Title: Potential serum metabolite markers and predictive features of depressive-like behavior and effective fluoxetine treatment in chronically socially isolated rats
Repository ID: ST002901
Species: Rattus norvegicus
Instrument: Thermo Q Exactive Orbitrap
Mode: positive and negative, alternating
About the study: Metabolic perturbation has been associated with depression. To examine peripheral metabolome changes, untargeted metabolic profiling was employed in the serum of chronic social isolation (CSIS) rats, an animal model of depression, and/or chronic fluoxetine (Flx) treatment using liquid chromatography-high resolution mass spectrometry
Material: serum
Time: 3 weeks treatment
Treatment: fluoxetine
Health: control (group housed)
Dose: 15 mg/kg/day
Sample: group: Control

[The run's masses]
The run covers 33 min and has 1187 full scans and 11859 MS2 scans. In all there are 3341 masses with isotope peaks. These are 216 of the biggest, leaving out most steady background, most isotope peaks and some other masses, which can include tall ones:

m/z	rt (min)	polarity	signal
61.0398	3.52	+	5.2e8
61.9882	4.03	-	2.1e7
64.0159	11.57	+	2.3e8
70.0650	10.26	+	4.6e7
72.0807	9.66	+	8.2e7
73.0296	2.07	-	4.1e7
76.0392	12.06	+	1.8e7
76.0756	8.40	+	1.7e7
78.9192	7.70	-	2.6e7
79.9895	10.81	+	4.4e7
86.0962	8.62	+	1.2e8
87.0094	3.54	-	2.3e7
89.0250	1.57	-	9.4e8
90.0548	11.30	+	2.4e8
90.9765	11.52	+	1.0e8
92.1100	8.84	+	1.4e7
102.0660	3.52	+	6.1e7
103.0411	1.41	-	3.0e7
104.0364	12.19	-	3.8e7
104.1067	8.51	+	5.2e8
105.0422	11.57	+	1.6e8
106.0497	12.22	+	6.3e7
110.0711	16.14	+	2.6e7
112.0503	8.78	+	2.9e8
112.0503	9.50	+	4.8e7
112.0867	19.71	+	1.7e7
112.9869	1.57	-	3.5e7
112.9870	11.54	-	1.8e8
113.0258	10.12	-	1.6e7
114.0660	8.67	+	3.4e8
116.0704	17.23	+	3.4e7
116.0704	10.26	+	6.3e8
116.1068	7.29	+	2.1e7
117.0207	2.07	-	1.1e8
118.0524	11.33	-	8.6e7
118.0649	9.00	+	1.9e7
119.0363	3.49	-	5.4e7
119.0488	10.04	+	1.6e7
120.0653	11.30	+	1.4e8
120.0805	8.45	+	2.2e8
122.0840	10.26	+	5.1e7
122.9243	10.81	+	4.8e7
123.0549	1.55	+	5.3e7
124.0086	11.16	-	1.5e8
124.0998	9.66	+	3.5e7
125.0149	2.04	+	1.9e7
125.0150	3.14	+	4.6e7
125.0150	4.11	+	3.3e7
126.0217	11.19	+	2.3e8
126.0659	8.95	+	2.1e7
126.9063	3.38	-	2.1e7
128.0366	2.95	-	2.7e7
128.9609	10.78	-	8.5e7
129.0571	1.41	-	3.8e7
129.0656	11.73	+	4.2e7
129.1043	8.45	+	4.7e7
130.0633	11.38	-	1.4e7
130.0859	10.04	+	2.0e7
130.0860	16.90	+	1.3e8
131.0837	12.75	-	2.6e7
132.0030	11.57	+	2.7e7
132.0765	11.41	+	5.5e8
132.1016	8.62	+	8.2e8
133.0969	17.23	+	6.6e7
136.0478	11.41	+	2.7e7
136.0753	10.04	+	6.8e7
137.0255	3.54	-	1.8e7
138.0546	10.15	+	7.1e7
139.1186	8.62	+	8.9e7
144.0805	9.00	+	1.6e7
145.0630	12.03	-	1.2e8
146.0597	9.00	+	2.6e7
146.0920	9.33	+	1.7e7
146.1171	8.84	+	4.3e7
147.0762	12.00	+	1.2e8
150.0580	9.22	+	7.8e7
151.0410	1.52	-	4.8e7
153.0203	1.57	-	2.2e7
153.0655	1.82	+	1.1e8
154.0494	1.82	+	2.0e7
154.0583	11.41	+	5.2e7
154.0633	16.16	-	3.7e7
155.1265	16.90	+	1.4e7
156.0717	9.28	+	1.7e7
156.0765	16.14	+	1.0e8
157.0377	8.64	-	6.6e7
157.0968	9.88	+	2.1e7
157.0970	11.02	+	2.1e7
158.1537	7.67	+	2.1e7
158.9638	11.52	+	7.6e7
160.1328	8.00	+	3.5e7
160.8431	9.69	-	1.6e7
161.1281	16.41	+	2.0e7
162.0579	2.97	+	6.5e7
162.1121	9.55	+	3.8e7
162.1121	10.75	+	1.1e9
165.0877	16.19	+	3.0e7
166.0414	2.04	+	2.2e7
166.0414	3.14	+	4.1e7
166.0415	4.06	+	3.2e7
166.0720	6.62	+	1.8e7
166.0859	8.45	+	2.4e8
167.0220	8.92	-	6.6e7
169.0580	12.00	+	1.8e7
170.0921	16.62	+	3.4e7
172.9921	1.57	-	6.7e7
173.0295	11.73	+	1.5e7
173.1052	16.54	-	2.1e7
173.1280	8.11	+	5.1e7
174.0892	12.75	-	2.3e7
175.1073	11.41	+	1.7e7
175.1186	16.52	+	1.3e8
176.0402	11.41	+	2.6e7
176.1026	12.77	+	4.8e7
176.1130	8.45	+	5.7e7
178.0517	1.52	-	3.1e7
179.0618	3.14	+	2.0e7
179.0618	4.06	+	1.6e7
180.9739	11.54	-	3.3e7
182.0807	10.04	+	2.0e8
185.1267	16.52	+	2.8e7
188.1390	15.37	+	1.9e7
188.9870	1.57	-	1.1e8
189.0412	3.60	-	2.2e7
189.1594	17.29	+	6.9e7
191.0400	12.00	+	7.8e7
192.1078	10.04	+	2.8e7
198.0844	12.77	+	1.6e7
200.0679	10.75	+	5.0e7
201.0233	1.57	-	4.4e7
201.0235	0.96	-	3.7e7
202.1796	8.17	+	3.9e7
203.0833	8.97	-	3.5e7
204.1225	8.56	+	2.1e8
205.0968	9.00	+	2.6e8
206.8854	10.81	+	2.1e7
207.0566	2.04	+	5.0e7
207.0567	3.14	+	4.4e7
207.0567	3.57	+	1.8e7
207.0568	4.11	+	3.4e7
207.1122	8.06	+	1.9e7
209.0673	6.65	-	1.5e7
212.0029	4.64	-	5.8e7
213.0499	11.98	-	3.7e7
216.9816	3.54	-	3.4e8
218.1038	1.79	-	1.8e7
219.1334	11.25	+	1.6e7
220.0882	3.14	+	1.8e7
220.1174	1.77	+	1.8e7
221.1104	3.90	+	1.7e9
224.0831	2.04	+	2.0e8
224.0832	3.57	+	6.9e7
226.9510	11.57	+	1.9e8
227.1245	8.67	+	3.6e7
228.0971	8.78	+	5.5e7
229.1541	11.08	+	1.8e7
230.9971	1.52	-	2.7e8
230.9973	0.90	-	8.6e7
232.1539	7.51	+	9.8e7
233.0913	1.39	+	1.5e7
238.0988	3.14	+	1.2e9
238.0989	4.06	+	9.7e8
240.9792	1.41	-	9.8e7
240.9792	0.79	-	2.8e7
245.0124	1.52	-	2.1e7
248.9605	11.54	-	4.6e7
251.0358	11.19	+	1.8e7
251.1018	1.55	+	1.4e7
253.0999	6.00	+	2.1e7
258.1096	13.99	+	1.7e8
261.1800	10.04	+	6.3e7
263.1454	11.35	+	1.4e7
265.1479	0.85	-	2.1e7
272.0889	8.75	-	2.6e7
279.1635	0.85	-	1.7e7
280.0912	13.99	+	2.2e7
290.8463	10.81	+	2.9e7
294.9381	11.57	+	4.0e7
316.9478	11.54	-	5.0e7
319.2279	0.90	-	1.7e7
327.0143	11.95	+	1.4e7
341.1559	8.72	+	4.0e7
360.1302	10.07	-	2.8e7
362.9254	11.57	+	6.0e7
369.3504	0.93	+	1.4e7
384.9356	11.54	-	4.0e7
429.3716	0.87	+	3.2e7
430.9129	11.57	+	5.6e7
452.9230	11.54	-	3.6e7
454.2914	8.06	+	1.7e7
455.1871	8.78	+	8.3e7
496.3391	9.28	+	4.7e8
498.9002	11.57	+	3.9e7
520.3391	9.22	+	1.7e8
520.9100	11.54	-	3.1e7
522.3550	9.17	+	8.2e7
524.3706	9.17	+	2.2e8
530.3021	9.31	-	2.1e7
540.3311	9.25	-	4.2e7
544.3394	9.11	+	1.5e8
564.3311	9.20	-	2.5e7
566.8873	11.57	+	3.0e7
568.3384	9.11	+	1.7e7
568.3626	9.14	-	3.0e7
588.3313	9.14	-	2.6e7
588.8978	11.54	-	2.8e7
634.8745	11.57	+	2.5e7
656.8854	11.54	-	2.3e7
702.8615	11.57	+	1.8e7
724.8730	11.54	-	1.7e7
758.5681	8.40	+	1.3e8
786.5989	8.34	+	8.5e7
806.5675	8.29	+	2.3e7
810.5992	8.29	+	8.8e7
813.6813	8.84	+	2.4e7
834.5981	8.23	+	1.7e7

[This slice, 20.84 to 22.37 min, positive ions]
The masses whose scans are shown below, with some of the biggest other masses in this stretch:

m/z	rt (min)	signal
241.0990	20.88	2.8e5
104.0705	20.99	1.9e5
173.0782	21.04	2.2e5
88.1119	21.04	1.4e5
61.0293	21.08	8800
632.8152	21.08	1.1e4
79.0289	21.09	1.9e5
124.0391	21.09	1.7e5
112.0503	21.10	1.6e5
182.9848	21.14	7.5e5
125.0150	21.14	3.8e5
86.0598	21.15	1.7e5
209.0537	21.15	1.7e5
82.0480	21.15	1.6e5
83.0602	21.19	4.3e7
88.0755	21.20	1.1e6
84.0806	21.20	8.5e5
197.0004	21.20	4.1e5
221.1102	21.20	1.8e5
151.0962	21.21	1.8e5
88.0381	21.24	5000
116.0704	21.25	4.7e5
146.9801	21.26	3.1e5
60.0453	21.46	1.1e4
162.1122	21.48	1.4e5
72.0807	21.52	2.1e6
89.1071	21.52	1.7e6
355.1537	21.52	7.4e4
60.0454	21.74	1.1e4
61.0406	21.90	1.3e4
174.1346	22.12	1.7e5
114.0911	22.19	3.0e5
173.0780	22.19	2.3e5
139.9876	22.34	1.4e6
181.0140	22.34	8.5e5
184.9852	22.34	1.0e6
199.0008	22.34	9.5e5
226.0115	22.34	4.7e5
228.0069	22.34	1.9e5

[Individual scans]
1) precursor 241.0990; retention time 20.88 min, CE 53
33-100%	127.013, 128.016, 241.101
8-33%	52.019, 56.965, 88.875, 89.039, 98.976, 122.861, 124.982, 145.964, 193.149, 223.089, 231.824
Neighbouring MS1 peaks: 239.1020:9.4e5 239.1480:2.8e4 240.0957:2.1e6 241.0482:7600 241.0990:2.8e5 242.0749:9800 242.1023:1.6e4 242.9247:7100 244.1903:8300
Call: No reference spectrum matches. No confident formula. Losses from the precursor: H2O to 223.089.

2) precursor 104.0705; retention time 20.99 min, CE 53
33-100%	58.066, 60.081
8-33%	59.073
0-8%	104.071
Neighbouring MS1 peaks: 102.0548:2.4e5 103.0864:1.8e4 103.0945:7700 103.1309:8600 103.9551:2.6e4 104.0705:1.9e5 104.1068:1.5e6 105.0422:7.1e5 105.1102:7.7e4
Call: Likely formula C4H9NO2 ([M+H]+, ion C4H10NO2+). The spectrum may be mixed.
Fragment ions: m/z 58.066 C3H8N+; m/z 60.081 C3H10N+; m/z 104.071 precursor

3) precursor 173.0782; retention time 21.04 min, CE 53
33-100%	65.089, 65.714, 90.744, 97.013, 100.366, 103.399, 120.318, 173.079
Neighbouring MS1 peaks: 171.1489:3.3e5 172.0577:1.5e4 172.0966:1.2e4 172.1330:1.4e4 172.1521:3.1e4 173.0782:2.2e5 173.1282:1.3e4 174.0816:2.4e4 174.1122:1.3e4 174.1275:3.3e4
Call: Ion formula probably C6H14NaO4+. This ion alone may not settle the call. Much of the strong signal is not assigned to this ion.

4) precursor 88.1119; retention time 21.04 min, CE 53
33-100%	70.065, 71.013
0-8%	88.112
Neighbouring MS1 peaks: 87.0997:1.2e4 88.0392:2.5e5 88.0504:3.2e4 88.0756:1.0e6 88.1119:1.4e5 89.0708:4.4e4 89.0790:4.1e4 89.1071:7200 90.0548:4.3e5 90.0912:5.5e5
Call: The ion is C5H14N+. The spectrum may be mixed.

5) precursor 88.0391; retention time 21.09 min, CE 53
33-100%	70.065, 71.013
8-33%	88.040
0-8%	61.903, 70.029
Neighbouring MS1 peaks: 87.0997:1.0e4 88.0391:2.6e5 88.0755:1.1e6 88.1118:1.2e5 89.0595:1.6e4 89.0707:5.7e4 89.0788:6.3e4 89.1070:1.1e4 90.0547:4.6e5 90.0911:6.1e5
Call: The ion is C3H6NO2+. This scan alone may not settle the call. The spectrum may be mixed.

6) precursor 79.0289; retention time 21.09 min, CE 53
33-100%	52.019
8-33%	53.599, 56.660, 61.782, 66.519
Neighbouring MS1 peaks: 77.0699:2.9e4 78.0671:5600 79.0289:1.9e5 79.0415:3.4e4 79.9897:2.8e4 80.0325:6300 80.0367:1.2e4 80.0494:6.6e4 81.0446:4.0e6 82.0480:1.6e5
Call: The ion is C4H3N2+. This scan alone may not settle the call.
Fragment ions: m/z 52.019 C3H2N+

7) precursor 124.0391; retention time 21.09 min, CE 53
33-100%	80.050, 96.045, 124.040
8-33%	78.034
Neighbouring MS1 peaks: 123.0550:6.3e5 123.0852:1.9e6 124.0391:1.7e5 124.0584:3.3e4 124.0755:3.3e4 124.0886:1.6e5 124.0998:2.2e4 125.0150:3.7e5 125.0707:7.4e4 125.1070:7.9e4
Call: Likely formula C6H5NO2 ([M+H]+, ion C6H6NO2+). The spectrum may be mixed.
Fragment ions: m/z 78.034 C5H4N+; m/z 80.050 C5H6N+; m/z 96.045 C5H6NO+; m/z 124.040 precursor
Possible structures for C6H5NO2 [M+H]+ (probability): 48% nicotinic acid, O=C(O)c1cccnc1; 12% Isonicotinic acid, O=C(O)c1ccncc1; 8% Picolinic acid, O=C(O)c1ccccn1; 32% not listed

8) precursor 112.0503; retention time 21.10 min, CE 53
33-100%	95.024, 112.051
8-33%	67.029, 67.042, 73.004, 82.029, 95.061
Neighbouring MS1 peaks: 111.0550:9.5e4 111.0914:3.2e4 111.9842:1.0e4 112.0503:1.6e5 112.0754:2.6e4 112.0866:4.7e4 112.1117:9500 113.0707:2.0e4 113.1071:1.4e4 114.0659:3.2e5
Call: Likely formula C4H5N3O ([M+H]+, ion C4H6N3O+).

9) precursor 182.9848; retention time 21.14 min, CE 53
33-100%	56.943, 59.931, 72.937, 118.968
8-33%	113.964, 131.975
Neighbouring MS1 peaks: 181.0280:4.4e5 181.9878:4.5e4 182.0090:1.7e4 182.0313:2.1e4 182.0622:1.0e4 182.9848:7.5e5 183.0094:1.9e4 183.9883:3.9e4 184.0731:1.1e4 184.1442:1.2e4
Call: Likely inorganic or metal-containing ion.

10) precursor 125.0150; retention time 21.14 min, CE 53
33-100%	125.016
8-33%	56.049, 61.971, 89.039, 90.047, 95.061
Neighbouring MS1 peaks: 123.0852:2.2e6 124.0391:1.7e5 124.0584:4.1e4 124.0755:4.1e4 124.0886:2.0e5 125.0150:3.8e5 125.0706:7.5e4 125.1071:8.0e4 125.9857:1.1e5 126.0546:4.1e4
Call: Ion formula probably C7H6Cl+.

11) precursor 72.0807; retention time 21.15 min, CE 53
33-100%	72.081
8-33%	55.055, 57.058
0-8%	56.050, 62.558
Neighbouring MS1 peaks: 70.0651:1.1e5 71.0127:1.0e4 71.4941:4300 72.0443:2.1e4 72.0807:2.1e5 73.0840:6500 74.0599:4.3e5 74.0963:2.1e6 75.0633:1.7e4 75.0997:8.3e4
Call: Likely formula C4H9N ([M+H]+, ion C4H10N+).
Fragment ions: m/z 55.055 C4H7+; m/z 56.050 C3H6N+; m/z 72.081 precursor

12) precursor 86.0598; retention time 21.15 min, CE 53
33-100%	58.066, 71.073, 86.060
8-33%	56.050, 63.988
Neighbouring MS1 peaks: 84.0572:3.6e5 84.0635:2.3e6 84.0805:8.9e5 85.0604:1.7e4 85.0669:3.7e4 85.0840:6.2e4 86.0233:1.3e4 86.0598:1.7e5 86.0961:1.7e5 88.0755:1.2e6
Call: Likely formula C4H7NO ([M+H]+, ion C4H8NO+). The spectrum may be mixed.

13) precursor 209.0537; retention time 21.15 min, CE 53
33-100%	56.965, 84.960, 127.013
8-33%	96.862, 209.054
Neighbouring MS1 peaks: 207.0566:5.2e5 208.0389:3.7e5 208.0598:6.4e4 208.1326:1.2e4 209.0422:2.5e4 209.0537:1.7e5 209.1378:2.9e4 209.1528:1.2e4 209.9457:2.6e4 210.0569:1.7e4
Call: The ion is C12H12ClO+. What was isolated is the M+2 isotope of that ion.

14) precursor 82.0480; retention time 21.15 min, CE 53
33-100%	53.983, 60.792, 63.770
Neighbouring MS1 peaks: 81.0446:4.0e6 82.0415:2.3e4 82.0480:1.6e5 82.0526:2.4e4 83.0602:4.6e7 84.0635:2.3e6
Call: The ion is C4H5N2+. What was isolated is the M+1 isotope of that ion.

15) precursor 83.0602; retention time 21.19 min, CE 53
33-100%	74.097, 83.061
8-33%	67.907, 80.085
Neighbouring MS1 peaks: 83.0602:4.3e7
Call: Ion formula probably C4H7N2+.

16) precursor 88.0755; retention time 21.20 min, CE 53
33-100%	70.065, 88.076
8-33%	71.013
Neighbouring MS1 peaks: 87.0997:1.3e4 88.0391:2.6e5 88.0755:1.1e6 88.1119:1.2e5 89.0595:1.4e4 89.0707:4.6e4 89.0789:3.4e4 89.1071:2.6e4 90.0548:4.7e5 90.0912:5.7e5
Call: Likely formula C4H9NO ([M+H]+, ion C4H10NO+).
Fragment ions: m/z 70.065 C4H8N+; m/z 88.076 precursor
Possible structures for C4H9NO [M+H]+ (probability): 26% 2-(1-Aziridinyl)ethanol, OCCN1CC1; 6% 2-aminobut-3-en-2-ol, C=CC(C)(N)O; 5% 3-aminobut-3-en-2-ol, C=C(N)C(C)O; 63% not listed

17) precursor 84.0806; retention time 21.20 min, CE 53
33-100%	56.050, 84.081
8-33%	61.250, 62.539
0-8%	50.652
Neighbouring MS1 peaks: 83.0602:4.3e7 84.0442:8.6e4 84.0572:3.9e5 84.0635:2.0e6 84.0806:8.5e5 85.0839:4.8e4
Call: Likely formula C5H9N ([M+H]+, ion C5H10N+). This scan alone may not settle the call. The spectrum may be mixed.
Fragment ions: m/z 56.050 C3H6N+; m/z 84.081 precursor
Possible structures for C5H9N [M+H]+ (probability): 29% Pentanenitrile, CCCCC#N; 5% 2-Methylbutyronitrile, CCC(C)C#N; 66% not listed

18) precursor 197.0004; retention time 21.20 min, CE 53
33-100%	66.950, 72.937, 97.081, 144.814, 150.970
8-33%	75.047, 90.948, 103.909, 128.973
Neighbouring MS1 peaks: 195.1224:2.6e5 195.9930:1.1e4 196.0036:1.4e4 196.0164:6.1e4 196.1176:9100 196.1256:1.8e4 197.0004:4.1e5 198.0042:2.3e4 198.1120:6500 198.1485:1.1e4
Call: Likely inorganic or metal-containing ion.

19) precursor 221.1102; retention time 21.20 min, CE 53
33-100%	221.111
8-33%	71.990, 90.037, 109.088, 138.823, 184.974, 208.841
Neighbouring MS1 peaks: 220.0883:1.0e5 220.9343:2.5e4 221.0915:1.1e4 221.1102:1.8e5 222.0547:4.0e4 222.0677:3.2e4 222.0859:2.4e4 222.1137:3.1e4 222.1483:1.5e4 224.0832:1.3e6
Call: Tentatively Xylazine, Cc1cccc(C)c1NC1=NCCCS1 (C12H16N2S, [M+H]+).

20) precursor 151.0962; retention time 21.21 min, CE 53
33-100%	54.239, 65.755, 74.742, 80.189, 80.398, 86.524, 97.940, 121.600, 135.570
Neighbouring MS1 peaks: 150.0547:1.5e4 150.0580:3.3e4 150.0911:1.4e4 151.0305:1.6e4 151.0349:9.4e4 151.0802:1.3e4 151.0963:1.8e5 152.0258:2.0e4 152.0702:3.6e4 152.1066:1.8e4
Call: Ion formula probably C6H15O4+. This scan alone may not settle the call. Much of the strong signal is not assigned to this ion.

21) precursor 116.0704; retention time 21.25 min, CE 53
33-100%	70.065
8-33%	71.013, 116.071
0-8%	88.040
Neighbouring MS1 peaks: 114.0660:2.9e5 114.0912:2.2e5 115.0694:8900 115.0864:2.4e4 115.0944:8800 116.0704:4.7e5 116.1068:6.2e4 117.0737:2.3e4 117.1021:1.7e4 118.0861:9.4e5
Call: Tentatively Proline, O=C(O)C1CCCN1 (C5H9NO2, [M+H]+). Likely class: Carboxylic acids and derivatives.
Fragment ions: m/z 70.065 C4H8N+; m/z 71.013 C3H3O2+; m/z 88.040 C3H6NO2+; m/z 116.071 precursor
Possible structures for C5H9NO2 [M+H]+ (probability): 59% Proline, O=C(O)C1CCCN1; 41% not listed

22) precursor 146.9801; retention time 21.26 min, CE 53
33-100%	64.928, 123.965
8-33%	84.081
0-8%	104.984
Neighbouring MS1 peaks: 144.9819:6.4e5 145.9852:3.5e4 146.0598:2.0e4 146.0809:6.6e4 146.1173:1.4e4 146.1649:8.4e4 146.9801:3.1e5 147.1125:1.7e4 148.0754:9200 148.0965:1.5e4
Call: Likely inorganic or metal-containing ion.

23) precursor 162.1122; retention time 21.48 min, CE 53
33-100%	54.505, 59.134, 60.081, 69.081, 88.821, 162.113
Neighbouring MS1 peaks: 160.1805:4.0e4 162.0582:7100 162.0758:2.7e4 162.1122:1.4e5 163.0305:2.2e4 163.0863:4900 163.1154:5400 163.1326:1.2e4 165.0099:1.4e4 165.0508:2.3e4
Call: The ion is C7H16NO3+. This scan alone may not settle the call. Much of the strong signal is not assigned to this ion.

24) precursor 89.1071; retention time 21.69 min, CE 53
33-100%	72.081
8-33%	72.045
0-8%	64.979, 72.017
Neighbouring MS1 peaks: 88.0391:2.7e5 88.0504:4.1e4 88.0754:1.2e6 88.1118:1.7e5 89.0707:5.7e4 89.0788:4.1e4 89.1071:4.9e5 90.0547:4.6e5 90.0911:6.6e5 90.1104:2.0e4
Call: This mass peaks at the same time as that of scan 11, and the two masses fit one molecule, C4H9N, as [M+H]+ there and [M+NH4]+ here. So this ion is probably C4H13N2+.
Fragment ions: m/z 72.081 C4H10N+
Possible structures for C4H12N2 [M+H]+ (probability): 16% Putrescine, NCCCCN; 4% 1,1-Dimethylethylenediamine, CN(C)CCN; 3% N-Ethylethylenediamine, CCNCCN; 77% not listed

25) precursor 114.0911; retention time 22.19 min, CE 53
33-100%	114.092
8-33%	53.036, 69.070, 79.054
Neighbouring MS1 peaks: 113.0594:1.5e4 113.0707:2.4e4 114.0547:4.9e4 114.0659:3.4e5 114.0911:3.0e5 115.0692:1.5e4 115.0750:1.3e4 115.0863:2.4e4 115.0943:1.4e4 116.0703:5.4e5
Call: The ion is C6H12NO+.
Fragment ions: m/z 69.070 C5H9+; m/z 79.054 C6H7+; m/z 114.092 precursor

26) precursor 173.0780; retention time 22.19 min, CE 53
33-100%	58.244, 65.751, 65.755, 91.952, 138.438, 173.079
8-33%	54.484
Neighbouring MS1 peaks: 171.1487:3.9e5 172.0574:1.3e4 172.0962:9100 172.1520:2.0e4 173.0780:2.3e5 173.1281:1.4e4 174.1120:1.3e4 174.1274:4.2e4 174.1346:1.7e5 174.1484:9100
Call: Ion formula probably C6H14NaO4+. This ion alone may not settle the call. Much of the strong signal is not assigned to this ion.

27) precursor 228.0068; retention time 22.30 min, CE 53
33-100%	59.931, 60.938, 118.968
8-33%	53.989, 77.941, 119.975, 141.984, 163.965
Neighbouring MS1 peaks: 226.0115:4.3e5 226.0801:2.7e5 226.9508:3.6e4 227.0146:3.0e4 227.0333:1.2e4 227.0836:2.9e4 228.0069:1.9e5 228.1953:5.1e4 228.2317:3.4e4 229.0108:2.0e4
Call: Likely inorganic or metal-containing ion.

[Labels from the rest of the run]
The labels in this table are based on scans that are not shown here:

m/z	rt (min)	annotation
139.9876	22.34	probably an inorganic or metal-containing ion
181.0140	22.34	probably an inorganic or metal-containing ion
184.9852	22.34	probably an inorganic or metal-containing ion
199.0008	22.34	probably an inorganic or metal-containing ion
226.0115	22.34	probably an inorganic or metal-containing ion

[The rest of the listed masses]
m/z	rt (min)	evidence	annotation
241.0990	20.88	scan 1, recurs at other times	no label (perhaps background, or a peak's tail)
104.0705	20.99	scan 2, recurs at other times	probably C4H9NO2 [M+H]+ (the spectrum may be mixed) (perhaps background, or a peak's tail)
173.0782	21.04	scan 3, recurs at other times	tentatively C6H14NaO4+ (the spectrum may be mixed) (perhaps background, or a peak's tail)
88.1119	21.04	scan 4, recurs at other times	probably C5H14N+ (the spectrum may be mixed) (perhaps background, or a peak's tail)
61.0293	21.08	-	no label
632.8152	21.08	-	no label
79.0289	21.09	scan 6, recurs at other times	probably C4H3N2+ (perhaps background, or a peak's tail)
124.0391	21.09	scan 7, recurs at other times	probably C6H5NO2 [M+H]+ (the spectrum may be mixed) (perhaps background, or a peak's tail)
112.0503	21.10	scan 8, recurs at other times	probably C4H5N3O [M+H]+ (perhaps background, or a peak's tail)
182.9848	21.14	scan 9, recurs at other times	probably an inorganic or metal-containing ion (perhaps background, or a peak's tail)
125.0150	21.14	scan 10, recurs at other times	tentatively C7H6Cl+ (perhaps background, or a peak's tail)
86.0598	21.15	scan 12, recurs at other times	probably C4H7NO [M+H]+ (the spectrum may be mixed) (perhaps background, or a peak's tail)
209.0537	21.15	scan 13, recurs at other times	perhaps an isotope peak of C12H12ClO+ (perhaps background, or a peak's tail)
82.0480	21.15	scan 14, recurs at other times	perhaps an isotope peak of C4H5N2+ (perhaps background, or a peak's tail)
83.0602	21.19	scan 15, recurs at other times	tentatively C4H7N2+ (perhaps background, or a peak's tail)
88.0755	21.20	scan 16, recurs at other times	probably C4H9NO [M+H]+ (perhaps background, or a peak's tail)
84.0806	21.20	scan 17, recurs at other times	probably C5H9N [M+H]+ (the spectrum may be mixed) (perhaps background, or a peak's tail)
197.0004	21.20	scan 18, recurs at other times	probably an inorganic or metal-containing ion (perhaps background, or a peak's tail)
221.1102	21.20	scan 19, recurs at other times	tentatively Xylazine, C12H16N2S [M+H]+ (perhaps background, or a peak's tail)
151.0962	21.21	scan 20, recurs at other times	tentatively C6H15O4+ (the spectrum may be mixed) (perhaps background, or a peak's tail)
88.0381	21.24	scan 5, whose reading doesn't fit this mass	no label
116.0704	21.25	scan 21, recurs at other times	tentatively Proline, C5H9NO2 [M+H]+ (perhaps background, or a peak's tail)
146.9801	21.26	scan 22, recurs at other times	probably an inorganic or metal-containing ion (perhaps background, or a peak's tail)
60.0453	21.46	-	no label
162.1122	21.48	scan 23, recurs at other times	probably C7H16NO3+ (the spectrum may be mixed) (perhaps background, or a peak's tail)
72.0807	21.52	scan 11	probably C4H9N [M+H]+
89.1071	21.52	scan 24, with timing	probably [M+NH4]+ of the molecule that gives 72.0807 (C4H9N)
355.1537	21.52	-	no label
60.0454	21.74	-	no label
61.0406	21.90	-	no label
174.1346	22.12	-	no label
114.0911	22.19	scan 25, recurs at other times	C6H12NO+ (perhaps background, or a peak's tail)
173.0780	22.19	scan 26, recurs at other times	tentatively C6H14NaO4+ (the spectrum may be mixed) (perhaps background, or a peak's tail)
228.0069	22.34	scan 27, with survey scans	probably an isotope peak of 226.0115

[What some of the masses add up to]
- At 21.52 min, 2 masses probably come from one molecule, C4H9N: 72.0807 [M+H]+ and 89.1071 [M+NH4]+.